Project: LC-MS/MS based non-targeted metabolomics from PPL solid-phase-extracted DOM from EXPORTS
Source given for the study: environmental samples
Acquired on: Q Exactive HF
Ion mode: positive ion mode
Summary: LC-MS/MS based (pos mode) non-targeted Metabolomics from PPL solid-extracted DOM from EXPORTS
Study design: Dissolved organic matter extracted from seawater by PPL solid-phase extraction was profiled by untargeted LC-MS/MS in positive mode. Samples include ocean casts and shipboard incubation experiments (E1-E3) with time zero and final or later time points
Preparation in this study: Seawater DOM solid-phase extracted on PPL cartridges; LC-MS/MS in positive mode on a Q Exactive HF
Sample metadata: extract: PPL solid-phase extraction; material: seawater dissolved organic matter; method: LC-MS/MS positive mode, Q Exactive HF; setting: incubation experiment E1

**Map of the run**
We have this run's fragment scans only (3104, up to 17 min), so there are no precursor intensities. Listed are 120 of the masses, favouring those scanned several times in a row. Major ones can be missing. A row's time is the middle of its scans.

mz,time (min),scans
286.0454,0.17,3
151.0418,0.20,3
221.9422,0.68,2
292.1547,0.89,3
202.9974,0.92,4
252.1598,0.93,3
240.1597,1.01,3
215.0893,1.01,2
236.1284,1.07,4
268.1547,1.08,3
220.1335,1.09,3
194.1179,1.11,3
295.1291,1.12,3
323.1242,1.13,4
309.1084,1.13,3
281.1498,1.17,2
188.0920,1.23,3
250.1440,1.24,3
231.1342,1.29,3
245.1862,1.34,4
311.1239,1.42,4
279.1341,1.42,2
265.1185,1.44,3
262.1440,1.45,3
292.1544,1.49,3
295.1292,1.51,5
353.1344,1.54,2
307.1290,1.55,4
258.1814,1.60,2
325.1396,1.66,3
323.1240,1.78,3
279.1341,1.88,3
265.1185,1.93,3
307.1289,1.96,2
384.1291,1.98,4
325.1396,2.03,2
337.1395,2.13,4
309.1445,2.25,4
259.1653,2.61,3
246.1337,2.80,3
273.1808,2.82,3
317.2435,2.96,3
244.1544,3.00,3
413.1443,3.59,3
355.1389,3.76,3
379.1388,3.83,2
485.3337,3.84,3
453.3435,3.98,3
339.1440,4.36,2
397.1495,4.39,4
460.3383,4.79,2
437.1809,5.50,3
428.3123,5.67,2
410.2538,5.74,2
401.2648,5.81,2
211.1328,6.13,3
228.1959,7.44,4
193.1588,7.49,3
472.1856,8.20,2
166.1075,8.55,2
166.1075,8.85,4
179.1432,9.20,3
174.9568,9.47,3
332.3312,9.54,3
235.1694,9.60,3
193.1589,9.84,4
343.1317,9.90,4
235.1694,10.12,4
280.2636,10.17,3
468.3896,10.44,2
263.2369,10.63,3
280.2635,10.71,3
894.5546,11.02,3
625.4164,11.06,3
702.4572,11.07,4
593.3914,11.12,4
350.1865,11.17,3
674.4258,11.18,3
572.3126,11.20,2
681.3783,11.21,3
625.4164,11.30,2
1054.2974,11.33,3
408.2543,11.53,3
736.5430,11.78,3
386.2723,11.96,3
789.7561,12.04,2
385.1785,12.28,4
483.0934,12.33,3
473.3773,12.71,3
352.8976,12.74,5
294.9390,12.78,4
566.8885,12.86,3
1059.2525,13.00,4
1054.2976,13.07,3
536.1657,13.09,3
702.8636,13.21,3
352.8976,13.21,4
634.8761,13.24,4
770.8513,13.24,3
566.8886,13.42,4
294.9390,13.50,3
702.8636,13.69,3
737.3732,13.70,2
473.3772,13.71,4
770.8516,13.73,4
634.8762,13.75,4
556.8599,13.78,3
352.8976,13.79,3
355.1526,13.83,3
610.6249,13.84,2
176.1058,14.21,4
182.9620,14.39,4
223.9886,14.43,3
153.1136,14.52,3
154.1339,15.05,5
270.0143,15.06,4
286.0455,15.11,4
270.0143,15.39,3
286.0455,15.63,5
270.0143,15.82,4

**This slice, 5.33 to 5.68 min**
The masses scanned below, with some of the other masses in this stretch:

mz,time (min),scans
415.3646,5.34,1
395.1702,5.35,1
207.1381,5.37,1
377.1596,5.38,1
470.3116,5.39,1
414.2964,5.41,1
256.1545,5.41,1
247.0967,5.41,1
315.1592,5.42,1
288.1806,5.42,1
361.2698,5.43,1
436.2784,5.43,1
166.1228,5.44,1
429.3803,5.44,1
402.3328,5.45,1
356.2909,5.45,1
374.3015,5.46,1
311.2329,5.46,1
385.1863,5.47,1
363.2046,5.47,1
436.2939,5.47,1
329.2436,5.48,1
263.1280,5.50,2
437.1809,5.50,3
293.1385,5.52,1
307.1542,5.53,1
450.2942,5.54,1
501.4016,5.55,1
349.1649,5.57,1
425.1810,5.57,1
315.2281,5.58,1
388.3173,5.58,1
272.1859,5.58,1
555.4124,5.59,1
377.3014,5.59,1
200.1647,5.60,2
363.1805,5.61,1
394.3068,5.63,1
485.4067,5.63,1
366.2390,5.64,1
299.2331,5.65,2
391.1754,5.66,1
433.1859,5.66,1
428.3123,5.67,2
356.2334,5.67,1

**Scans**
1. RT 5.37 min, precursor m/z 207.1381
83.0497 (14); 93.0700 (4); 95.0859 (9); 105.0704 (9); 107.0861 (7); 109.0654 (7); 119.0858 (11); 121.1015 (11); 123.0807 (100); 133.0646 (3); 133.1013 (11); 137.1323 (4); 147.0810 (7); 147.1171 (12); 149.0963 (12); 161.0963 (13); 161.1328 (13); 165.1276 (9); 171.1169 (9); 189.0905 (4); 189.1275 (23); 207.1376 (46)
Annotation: Composition C13H19O2+; not identified further.
Chance of each structure for C13H18O2 [M+H]+:
  4-Oxo-b-ionone, CC(=O)C=CC1=C(C)C(=O)CCC1(C)C, p=0.08
  3,5,5-trimethyl-4-[(E)-3-oxobut-1-enyl]cyclohex-2-en-1-one, CC(=O)C=CC1C(C)=CC(=O)CC1(C)C, p=0.05
  CC1=CCC2(O1)C(C)=CC(=O)CC2(C)C, p=0.05
  something else, p=0.82
Peaks:
  m/z 83.0497 C5H7O+
  m/z 93.0700 C7H9+
  m/z 95.0859 C7H11+
  m/z 105.0704 C8H9+
  m/z 107.0861 C8H11+
  m/z 109.0654 C7H9O+
  m/z 119.0858 C9H11+
  m/z 121.1015 C9H13+
  m/z 123.0807 C8H11O+
  m/z 133.1013 C10H13+
  m/z 137.1323 C10H17+
  m/z 147.0810 C10H11O+
  m/z 147.1171 C11H15+
  m/z 149.0963 C10H13O+
  m/z 161.0963 C11H13O+
  m/z 161.1328 C12H17+
  m/z 165.1276 C11H17O+
  m/z 171.1169 C13H15+
  m/z 189.1275 C13H17O+
  m/z 207.1376 C13H19O2+ precursor

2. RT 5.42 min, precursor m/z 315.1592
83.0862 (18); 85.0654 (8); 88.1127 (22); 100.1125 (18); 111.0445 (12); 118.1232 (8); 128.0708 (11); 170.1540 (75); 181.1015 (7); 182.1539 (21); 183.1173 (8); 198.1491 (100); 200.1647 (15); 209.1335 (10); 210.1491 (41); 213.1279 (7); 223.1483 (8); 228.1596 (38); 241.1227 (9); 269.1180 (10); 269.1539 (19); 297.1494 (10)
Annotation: Tentative composition C19H23O4+. Some main peaks are unassigned, so the spectrum may be mixed.

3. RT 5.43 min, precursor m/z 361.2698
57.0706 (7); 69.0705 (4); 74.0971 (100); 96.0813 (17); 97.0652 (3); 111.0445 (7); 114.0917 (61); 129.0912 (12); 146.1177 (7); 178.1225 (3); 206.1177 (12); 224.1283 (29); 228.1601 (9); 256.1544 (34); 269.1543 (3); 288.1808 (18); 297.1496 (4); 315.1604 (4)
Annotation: Fragments with one fitting formula: 146.1177 C7H16NO2+, 129.0912 C7H13O2+, 114.0917 C6H12NO+, 111.0445 C6H7O2+, 96.0813 C6H10N+, 74.0971 C4H12N+. Tentative formulas, best first: C18H37N2O5+ 0.32. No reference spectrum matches.

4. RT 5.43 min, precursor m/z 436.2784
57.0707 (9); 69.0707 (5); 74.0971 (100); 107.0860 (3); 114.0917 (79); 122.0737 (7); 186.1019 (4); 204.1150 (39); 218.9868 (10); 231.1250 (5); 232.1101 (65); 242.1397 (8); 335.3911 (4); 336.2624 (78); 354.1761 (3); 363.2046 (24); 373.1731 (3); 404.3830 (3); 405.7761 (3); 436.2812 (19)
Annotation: C21H39N3NaO5+; most likely C21H39N3O5 as [M+Na]+. No structure assigned. Likely class: Fatty Acyls. This ion alone may not settle the call.
Peaks:
  m/z 57.0707 C4H9+
  m/z 69.0707 C5H9+
  m/z 74.0971 C4H12N+
  m/z 114.0917 C6H12NO+
  m/z 204.1150 C13H16O2+•
  m/z 242.1397 C12H20NO4+
  m/z 336.2624 C17H35N3NaO2+
  m/z 436.2812 C21H39N3NaO5+ precursor

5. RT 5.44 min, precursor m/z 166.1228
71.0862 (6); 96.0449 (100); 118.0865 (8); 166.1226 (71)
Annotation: Composition C10H16NO+; not identified further.
Peaks:
  m/z 71.0862 C5H11+
  m/z 96.0449 C5H6NO+
  m/z 166.1226 C10H16NO+ precursor

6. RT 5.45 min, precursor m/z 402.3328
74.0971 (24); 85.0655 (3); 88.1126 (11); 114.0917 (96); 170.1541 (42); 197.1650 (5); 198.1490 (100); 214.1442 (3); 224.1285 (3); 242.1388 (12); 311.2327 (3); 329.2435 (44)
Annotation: Fragments with one fitting formula: 170.1541 C10H20NO+, 114.0917 C6H12NO+, 88.1126 C5H14N+, 74.0971 C4H12N+. Tentative formulas, best first: C21H44N3O4+ 0.13. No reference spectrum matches.

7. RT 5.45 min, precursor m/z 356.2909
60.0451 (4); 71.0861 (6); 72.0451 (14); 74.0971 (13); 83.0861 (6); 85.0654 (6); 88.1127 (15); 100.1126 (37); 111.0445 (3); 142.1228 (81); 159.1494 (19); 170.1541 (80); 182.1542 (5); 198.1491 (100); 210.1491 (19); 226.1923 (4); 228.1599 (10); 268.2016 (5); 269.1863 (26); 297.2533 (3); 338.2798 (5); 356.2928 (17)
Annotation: Composition C19H38N3O3+; not identified further.
Peaks:
  m/z 60.0451 C2H6NO+
  m/z 71.0861 C5H11+
  m/z 72.0451 C3H6NO+
  m/z 74.0971 C4H12N+
  m/z 83.0861 C6H11+
  m/z 85.0654 C5H9O+
  m/z 88.1127 C5H14N+
  m/z 100.1126 C6H14N+
  m/z 142.1228 C8H16NO+
  m/z 159.1494 C8H19N2O+
  m/z 170.1541 C10H20NO+
  m/z 182.1542 C11H20NO+
  m/z 198.1491 C11H20NO2+
  m/z 210.1491 C12H20NO2+
  m/z 228.1599 C12H22NO3+
  m/z 269.1863 C14H25N2O3+
  m/z 356.2928 C19H38N3O3+ precursor

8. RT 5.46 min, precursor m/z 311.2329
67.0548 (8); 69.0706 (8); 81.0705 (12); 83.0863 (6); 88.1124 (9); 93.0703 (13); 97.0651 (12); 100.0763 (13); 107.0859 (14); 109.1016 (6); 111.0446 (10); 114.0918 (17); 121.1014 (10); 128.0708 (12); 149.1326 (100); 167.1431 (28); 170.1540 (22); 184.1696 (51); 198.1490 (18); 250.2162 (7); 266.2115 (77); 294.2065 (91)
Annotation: Tentative composition C17H31N2O3+.
Peaks:
  m/z 67.0548 C5H7+
  m/z 69.0706 C5H9+
  m/z 81.0705 C6H9+
  m/z 83.0863 C6H11+
  m/z 88.1124 C5H14N+
  m/z 93.0703 C7H9+
  m/z 97.0651 C6H9O+
  m/z 100.0763 C5H10NO+
  m/z 107.0859 C8H11+
  m/z 109.1016 C8H13+
  m/z 111.0446 C6H7O2+
  m/z 114.0918 C6H12NO+
  m/z 121.1014 C9H13+
  m/z 128.0708 C6H10NO2+
  m/z 149.1326 C11H17+
  m/z 167.1431 C11H19O+
  m/z 170.1540 C10H20NO+
  m/z 184.1696 C11H22NO+
  m/z 198.1490 C11H20NO2+
  m/z 266.2115 C16H28NO2+
  m/z 294.2065 C17H28NO3+

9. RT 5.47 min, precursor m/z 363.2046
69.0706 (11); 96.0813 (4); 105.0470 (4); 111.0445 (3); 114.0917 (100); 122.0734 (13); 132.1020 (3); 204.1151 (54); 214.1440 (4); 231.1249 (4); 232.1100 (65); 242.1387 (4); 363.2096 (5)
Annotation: Likely calcium adduct ion: CaC14H33N3O5+.

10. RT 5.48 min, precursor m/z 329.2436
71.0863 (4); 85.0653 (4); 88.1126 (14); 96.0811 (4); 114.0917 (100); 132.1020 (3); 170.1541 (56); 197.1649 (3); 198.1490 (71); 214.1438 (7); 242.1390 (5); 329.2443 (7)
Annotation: Composition C17H33N2O4+; not identified further. Likely class: Fatty Acyls.
Peaks:
  m/z 71.0863 C5H11+
  m/z 85.0653 C5H9O+
  m/z 88.1126 C5H14N+
  m/z 114.0917 C6H12NO+
  m/z 170.1541 C10H20NO+
  m/z 198.1490 C11H20NO2+
  m/z 214.1438 C11H20NO3+
  m/z 242.1390 C12H20NO4+
  m/z 329.2443 C17H33N2O4+ precursor

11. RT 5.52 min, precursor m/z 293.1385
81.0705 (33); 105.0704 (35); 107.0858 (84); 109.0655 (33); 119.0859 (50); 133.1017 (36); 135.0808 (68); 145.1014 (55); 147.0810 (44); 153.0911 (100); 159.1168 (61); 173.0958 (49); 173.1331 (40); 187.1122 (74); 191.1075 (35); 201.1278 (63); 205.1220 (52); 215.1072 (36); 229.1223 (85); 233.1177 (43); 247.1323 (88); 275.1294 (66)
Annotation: C16H21O5+; most likely C16H20O5 as [M+H]+. No structure assigned.
Peaks:
  m/z 81.0705 C6H9+
  m/z 105.0704 C8H9+
  m/z 107.0858 C8H11+
  m/z 109.0655 C7H9O+
  m/z 119.0859 C9H11+
  m/z 133.1017 C10H13+
  m/z 135.0808 C9H11O+
  m/z 145.1014 C11H13+
  m/z 147.0810 C10H11O+
  m/z 153.0911 C9H13O2+
  m/z 159.1168 C12H15+
  m/z 173.0958 C12H13O+
  m/z 173.1331 C13H17+
  m/z 187.1122 C13H15O+
  m/z 191.1075 C12H15O2+
  m/z 201.1278 C14H17O+
  m/z 205.1220 C13H17O2+
  m/z 215.1072 C14H15O2+
  m/z 229.1223 C15H17O2+
  m/z 233.1177 C14H17O3+
  m/z 275.1294 C16H19O4+

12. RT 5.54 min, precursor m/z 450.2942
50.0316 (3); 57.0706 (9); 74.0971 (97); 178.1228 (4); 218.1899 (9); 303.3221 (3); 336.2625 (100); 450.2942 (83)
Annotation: C22H41N3NaO5+; most likely C22H41N3O5 as [M+Na]+. No structure assigned. Likely class: Fatty Acyls. This ion alone may not settle the call.
Peaks:
  m/z 57.0706 C4H9+
  m/z 74.0971 C4H12N+
  m/z 336.2625 C17H35N3NaO2+
  m/z 450.2942 C22H41N3NaO5+ precursor

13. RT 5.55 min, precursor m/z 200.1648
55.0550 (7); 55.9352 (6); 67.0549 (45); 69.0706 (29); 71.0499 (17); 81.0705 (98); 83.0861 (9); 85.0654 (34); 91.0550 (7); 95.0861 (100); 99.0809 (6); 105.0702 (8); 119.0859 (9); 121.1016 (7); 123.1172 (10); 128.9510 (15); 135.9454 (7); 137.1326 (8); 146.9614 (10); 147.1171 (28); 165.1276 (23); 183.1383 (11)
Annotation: Composition C11H22NO2+; not identified further.
Peaks:
  m/z 55.0550 C4H7+
  m/z 67.0549 C5H7+
  m/z 69.0706 C5H9+
  m/z 71.0499 C4H7O+
  m/z 81.0705 C6H9+
  m/z 83.0861 C6H11+
  m/z 85.0654 C5H9O+
  m/z 91.0550 C7H7+
  m/z 95.0861 C7H11+
  m/z 99.0809 C6H11O+
  m/z 105.0702 C8H9+
  m/z 119.0859 C9H11+
  m/z 121.1016 C9H13+
  m/z 123.1172 C9H15+
  m/z 137.1326 C10H17+
  m/z 147.1171 C11H15+
  m/z 165.1276 C11H17O+
  m/z 183.1383 C11H19O2+

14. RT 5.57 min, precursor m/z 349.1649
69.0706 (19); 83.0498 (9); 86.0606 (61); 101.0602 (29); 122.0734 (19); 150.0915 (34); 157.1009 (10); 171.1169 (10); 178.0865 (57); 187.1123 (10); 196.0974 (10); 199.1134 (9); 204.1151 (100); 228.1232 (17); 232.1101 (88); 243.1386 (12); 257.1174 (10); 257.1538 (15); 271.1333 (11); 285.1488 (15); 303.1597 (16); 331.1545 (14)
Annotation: C19H25O6+; most likely C19H24O6 as [M+H]+. No structure assigned.
Peaks:
  m/z 69.0706 C5H9+
  m/z 83.0498 C5H7O+
  m/z 101.0602 C5H9O2+
  m/z 122.0734 C8H10O+•
  m/z 157.1009 C12H13+
  m/z 171.1169 C13H15+
  m/z 187.1123 C13H15O+
  m/z 204.1151 C13H16O2+•
  m/z 232.1101 C14H16O3+•
  m/z 243.1386 C16H19O2+
  m/z 257.1174 C16H17O3+
  m/z 257.1538 C17H21O2+
  m/z 271.1333 C17H19O3+
  m/z 285.1488 C18H21O3+
  m/z 303.1597 C18H23O4+
  m/z 331.1545 C19H23O5+

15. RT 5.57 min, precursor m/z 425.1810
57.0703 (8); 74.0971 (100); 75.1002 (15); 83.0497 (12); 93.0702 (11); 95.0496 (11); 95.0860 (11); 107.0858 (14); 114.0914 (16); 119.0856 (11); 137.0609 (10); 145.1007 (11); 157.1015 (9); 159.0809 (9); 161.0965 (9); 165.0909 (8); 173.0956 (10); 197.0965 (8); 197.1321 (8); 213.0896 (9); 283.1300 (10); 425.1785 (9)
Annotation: Tentative composition C21H29O9+. Some main peaks are unassigned, so the spectrum may be mixed.

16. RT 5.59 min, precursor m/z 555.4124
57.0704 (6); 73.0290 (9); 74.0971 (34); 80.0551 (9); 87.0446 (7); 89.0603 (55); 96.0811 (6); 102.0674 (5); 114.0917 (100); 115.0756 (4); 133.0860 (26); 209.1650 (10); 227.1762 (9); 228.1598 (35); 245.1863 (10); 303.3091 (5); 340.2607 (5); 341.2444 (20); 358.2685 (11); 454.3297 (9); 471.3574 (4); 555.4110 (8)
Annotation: C29H55N4O6+; most likely C29H54N4O6 as [M+H]+. No structure assigned.
Chance of each structure for C29H54N4O6 [M+H]+:
  CCCCC(=O)NCCCCCC(=O)NCCCCCC(=O)NCCCCCC(=O)NCCCCCC(=O)O (in silico), p=0.16
  something else, p=0.84
Peaks:
  m/z 57.0704 C4H9+
  m/z 73.0290 C3H5O2+
  m/z 74.0971 C4H12N+
  m/z 87.0446 C4H7O2+
  m/z 96.0811 C6H10N+
  m/z 102.0674 C3H8N3O+
  m/z 114.0917 C6H12NO+
  m/z 115.0756 C6H11O2+
  m/z 209.1650 C12H21N2O+
  m/z 227.1762 C12H23N2O2+
  m/z 228.1598 C12H22NO3+
  m/z 245.1863 C12H25N2O3+
  m/z 340.2607 C18H34N3O3+
  m/z 341.2444 C18H33N2O4+
  m/z 454.3297 C24H44N3O5+
  m/z 555.4110 C29H55N4O6+ precursor

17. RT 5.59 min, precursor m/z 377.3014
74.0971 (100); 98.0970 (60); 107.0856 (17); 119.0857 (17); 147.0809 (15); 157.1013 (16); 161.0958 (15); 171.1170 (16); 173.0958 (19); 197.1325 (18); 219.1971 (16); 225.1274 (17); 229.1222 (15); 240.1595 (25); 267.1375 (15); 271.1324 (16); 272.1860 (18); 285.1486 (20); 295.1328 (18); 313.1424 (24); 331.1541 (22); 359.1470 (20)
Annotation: Fragments with one fitting formula: 171.1170 C13H15+, 157.1013 C12H13+, 119.0857 C9H11+, 107.0856 C8H11+, 98.0970 C6H12N+, 74.0971 C4H12N+. Tentative formulas, best first: C19H41N2O5+ 0.33. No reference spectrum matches.

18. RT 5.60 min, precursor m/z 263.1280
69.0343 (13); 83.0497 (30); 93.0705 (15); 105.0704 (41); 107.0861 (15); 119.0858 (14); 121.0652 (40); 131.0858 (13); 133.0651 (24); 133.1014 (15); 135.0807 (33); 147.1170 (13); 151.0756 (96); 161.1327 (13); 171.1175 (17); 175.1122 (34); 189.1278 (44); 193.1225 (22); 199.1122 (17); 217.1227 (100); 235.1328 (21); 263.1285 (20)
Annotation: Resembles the [M+H]+ spectrum of 7alpha-Hydroxydehydrocostus lactone (C=C1CCC2(O)C(=C)C(=O)OC2C2C(=C)CCC12, m/z 247.1329); the precursor differs by +O. Formula C15H18O4, [M+H]+. The formula is firmer than the structure.
Peaks:
  m/z 69.0343 C4H5O+
  m/z 83.0497 C5H7O+
  m/z 93.0705 C7H9+
  m/z 105.0704 C8H9+
  m/z 107.0861 C8H11+
  m/z 119.0858 C9H11+
  m/z 121.0652 C8H9O+
  m/z 131.0858 C10H11+
  m/z 133.0651 C9H9O+
  m/z 133.1014 C10H13+
  m/z 135.0807 C9H11O+
  m/z 147.1170 C11H15+
  m/z 151.0756 C9H11O2+
  m/z 175.1122 C12H15O+
  m/z 189.1278 C13H17O+
  m/z 193.1225 C12H17O2+
  m/z 199.1122 C14H15O+
  m/z 217.1227 C14H17O2+
  m/z 235.1328 C14H19O3+
  m/z 263.1285 C15H19O4+ precursor

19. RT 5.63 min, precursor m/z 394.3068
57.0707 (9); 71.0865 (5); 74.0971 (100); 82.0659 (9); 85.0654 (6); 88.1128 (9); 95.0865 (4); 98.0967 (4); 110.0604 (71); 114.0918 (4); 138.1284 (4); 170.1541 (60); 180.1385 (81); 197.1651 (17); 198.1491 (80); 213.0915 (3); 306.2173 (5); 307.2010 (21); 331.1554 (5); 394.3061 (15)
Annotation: Composition C22H40N3O3+; not identified further.
Peaks:
  m/z 57.0707 C4H9+
  m/z 71.0865 C5H11+
  m/z 74.0971 C4H12N+
  m/z 82.0659 C5H8N+
  m/z 85.0654 C5H9O+
  m/z 88.1128 C5H14N+
  m/z 110.0604 C6H8NO+
  m/z 170.1541 C10H20NO+
  m/z 180.1385 C11H18NO+
  m/z 197.1651 C11H21N2O+
  m/z 198.1491 C11H20NO2+
  m/z 394.3061 C22H40N3O3+ precursor

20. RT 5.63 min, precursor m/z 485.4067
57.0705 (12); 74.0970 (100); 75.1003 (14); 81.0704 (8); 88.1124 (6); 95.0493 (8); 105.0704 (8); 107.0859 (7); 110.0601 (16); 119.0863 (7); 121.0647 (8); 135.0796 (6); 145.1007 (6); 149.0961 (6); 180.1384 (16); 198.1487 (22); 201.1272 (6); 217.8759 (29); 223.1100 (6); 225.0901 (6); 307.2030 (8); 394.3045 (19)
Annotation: Fragments with one fitting formula: 149.0961 C10H13O+, 121.0647 C8H9O+, 119.0863 C9H11+, 110.0601 C6H8NO+, 107.0859 C8H11+, 105.0704 C8H9+, 95.0493 C6H7O+, 88.1124 C5H14N+, 81.0704 C6H9+, 74.0970 C4H12N+, 57.0705 C4H9+. No formula scored well. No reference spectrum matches.

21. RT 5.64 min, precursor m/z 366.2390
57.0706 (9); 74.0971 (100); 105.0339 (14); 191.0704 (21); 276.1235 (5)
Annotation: Tentative composition C19H32N3O4+. This ion alone may not settle the call.
Peaks:
  m/z 57.0706 C4H9+
  m/z 74.0971 C4H12N+
  m/z 105.0339 C7H5O+
  m/z 191.0704 C11H11O3+

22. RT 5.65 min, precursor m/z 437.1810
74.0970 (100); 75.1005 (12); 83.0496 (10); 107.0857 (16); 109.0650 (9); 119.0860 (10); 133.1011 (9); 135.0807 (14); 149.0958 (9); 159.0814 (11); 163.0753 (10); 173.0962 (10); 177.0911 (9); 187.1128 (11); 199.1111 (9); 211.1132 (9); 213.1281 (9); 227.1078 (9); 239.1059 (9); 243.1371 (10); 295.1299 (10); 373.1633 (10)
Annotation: Tentative composition C22H29O9+. Some main peaks are unassigned, so the spectrum may be mixed.

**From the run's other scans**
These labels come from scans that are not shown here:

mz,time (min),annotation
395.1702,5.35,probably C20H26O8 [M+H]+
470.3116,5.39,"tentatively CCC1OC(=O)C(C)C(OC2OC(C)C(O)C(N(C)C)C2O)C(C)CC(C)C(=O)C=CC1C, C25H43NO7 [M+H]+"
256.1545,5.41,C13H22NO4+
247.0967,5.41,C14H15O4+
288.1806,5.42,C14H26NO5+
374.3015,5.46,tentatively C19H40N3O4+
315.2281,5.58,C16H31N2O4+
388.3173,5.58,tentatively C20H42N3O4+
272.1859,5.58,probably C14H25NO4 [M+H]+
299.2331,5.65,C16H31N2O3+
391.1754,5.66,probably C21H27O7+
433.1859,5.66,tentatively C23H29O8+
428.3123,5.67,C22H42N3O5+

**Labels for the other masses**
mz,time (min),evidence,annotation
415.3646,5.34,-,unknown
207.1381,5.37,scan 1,C13H19O2+
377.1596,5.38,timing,probably [M+H-H2O]+ of the molecule that gives 395.1702 (C20H26O8)
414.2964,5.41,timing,probably [M+H]+ of the molecule that gives 436.2784 (C21H39N3O5)
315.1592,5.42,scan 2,tentatively C19H23O4+ (the spectrum may be mixed)
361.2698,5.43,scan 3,unknown
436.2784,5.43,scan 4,probably C21H39N3O5 [M+Na]+
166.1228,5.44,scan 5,C10H16NO+
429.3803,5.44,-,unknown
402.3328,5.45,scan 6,unknown
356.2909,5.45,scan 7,C19H38N3O3+
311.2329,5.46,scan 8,tentatively C17H31N2O3+
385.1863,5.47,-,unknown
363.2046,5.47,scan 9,probably a calcium adduct ion
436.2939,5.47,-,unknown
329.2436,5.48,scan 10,C17H33N2O4+
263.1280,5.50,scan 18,probably C15H18O4 [M+H]+
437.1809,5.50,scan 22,tentatively C22H29O9+ (the spectrum may be mixed)
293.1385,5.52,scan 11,probably C16H20O5 [M+H]+
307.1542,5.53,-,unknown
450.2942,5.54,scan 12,probably C22H41N3O5 [M+Na]+
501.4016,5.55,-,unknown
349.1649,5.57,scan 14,probably C19H24O6 [M+H]+
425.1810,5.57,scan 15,tentatively C21H29O9+ (the spectrum may be mixed)
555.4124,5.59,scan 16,probably C29H54N4O6 [M+H]+
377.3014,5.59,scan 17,unknown
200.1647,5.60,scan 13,C11H22NO2+
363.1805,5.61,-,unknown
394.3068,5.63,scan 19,C22H40N3O3+
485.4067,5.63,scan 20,unknown
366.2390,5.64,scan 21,tentatively C19H32N3O4+
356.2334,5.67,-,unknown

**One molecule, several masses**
- At 5.35 min, 2 masses probably come from one molecule, C20H26O8: 395.1702 [M+H]+ and 377.1596 [M+H-H2O]+.
- At 5.43 min, 2 masses probably come from one molecule, C21H39N3O5: 436.2784 [M+Na]+ and 414.2964 [M+H]+.